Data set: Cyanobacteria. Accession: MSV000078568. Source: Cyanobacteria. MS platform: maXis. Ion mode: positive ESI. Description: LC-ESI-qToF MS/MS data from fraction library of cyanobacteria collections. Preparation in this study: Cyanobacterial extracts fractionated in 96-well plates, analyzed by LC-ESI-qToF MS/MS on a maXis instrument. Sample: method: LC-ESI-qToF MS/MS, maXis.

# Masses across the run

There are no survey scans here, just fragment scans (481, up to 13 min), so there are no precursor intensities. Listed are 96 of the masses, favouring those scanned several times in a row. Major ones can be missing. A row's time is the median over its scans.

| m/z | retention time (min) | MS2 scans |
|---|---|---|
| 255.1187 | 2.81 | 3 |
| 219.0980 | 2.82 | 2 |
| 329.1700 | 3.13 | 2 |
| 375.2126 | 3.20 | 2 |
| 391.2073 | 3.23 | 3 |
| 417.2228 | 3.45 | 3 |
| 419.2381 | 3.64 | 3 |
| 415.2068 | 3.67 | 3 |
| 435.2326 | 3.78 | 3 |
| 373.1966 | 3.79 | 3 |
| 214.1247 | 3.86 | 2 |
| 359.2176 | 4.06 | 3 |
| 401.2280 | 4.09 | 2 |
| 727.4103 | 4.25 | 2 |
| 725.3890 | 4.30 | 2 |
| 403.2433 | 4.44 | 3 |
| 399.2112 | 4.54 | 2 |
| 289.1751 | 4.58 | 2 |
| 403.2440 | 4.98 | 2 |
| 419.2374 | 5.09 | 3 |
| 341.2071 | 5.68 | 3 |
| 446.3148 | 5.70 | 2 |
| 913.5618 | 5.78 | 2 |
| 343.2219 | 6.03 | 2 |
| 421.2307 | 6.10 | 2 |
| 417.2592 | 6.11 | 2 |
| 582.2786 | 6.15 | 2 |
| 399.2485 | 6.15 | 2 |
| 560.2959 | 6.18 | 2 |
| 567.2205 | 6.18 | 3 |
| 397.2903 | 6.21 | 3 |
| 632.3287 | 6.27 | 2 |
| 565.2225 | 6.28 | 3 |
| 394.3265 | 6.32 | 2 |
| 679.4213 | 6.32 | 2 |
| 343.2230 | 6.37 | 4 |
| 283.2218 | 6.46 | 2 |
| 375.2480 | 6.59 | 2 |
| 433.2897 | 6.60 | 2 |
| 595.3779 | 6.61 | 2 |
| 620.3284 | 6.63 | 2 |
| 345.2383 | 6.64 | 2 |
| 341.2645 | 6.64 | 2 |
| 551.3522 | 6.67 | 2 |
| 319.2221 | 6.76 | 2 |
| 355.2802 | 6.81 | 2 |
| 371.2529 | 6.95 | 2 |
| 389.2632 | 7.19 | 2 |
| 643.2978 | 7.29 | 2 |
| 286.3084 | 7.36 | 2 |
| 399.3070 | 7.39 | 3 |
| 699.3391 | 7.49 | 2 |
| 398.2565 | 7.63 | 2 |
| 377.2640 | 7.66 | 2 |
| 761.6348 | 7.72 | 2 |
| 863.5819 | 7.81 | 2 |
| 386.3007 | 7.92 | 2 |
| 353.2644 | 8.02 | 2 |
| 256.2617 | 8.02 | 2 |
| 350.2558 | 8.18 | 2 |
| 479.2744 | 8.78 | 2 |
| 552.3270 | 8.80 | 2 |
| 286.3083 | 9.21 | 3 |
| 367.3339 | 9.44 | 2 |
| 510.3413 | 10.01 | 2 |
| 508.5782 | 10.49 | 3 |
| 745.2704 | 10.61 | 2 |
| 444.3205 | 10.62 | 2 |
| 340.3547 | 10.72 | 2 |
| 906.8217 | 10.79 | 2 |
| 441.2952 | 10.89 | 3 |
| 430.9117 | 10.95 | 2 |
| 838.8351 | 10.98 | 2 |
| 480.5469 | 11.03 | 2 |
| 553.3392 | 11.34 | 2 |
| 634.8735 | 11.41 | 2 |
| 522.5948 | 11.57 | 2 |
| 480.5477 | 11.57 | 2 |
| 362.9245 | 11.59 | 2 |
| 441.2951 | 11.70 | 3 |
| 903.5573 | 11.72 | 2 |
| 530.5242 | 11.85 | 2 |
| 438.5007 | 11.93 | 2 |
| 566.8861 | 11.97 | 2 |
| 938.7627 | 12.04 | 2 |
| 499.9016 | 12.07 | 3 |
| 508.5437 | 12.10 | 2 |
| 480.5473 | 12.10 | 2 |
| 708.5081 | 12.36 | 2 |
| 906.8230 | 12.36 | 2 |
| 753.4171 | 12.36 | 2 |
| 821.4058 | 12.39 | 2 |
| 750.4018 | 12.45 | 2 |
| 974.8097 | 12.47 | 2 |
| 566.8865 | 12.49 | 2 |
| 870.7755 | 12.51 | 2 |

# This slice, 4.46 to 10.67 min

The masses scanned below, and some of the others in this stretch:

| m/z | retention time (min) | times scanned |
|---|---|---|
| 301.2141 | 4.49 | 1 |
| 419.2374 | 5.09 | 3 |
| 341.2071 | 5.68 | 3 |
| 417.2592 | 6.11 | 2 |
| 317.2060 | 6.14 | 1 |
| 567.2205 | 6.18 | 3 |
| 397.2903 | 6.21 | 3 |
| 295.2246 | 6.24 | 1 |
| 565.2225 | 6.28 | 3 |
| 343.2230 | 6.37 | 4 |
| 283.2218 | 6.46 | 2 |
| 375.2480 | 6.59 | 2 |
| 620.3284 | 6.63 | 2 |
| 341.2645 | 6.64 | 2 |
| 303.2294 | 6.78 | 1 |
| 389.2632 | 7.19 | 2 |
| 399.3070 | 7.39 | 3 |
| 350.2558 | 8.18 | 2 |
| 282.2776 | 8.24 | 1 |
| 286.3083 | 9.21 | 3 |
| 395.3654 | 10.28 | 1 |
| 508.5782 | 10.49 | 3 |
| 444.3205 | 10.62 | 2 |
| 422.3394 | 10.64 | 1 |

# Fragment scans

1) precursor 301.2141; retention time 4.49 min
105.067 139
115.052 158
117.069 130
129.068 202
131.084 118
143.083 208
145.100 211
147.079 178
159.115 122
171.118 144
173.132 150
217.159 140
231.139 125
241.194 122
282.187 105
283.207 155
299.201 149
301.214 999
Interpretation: Tentative composition C20H29O2+.
Peaks:
115.052: C9H7+
117.069: C9H9+
129.068: C10H9+
131.084: C10H11+
145.100: C11H13+
147.079: C10H11O+
159.115: C12H15+
171.118: C13H15+
173.132: C13H17+
217.159: C15H21O+ (loss of C5H8O)
231.139: C15H19O2+ (loss of C5H10)
241.194: C18H25+ (loss of C2H4O2)
283.207: C20H27O+ (loss of H2O)
301.214: precursor

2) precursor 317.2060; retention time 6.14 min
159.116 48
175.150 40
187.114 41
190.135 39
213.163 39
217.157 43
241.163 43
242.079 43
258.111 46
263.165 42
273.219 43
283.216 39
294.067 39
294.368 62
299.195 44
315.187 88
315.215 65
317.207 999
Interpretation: Tentative composition C18H30NaO3+. Another ion of the same compound would help confirm this.

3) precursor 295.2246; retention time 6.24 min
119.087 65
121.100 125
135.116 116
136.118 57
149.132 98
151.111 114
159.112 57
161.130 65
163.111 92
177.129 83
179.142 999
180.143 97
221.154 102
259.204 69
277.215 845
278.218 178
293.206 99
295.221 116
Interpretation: Tentatively the lipid FA 18:3;O (C18H30O3, [M+H]+).
Peaks:
119.087: C9H11+
121.100: C9H13+
135.116: C10H15+
149.132: C11H17+
151.111: C10H15O+
161.130: C12H17+
163.111: C11H15O+
177.129: C12H17O+
179.142: C12H19O+
221.154: C14H21O2+ (loss of C4H10O)
259.204: C18H27O+ (loss of 2 H2O)
277.215: C18H29O2+ (loss of H2O)

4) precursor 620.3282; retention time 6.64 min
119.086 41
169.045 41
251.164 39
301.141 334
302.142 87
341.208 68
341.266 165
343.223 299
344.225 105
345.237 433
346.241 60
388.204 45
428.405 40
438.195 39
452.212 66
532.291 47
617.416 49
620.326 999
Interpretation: [M+Na]+ of C33H47N3O7; best candidate, uncertain: Yanucamide A, C#CCCCC1OC(=O)CCNC(=O)C(Cc2ccccc2)N(C)C(=O)C(C(C)C)OC(=O)C(C(C)C)NC(=O)C1(C)C. A better scan would help confirm this.
Peaks:
119.086: C9H11+
620.326: precursor
Possible structures for C33H47N3O7 [M+Na]+ (probability):
Yanucamide A, C#CCCCC1OC(=O)CCNC(=O)C(Cc2ccccc2)N(C)C(=O)C(C(C)C)OC(=O)C(C(C)C)NC(=O)C1(C)C 0.52
other 0.48

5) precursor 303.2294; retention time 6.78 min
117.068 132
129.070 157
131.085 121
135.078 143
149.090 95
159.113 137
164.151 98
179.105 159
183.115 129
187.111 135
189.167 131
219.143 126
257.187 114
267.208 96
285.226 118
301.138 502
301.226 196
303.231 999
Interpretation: Tentative composition C20H31O2+. A better scan would help confirm this.

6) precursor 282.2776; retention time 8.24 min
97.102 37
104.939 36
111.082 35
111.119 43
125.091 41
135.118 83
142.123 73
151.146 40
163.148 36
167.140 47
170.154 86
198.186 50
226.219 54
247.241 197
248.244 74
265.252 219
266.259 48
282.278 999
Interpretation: Ion C18H36NO+, likely [M+H]+ of C18H35NO; structure open.

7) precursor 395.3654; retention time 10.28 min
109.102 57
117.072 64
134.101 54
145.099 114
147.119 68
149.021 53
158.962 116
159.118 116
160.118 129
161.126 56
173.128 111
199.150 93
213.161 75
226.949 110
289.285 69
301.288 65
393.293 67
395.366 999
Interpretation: Tentative composition C29H47+. A better scan would help confirm this.

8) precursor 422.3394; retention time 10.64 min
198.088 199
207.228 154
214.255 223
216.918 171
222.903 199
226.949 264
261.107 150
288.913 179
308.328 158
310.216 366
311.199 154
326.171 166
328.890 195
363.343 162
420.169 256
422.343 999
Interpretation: Tentative composition C27H45NNaO+. Another ion of the same compound would help confirm this. Much of the strong signal is not assigned to this ion.

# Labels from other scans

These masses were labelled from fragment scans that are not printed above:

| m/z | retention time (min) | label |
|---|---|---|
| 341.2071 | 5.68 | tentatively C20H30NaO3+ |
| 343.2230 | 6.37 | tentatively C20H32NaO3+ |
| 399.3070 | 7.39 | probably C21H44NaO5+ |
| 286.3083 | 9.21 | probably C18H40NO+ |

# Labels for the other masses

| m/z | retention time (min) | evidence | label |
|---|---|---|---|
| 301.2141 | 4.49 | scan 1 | tentatively C20H29O2+ |
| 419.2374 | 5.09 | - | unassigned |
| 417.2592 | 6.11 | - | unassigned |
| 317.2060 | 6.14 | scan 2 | tentatively C18H30NaO3+ |
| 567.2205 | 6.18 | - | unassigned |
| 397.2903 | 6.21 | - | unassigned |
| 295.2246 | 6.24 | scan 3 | tentatively FA 18:3;O, C18H30O3 [M+H]+ |
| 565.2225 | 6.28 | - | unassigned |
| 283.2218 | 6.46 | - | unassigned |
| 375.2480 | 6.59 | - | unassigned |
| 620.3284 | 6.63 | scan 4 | tentatively Yanucamide A, C33H47N3O7 [M+Na]+ |
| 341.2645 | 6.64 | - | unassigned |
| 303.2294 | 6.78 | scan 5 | tentatively C20H31O2+ |
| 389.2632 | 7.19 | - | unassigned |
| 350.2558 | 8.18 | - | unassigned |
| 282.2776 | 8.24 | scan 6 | probably C18H35NO [M+H]+ |
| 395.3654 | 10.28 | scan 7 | tentatively C29H47+ |
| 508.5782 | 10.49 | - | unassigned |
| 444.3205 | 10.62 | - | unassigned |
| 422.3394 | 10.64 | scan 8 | tentatively C27H45NNaO+ (the spectrum may be mixed) |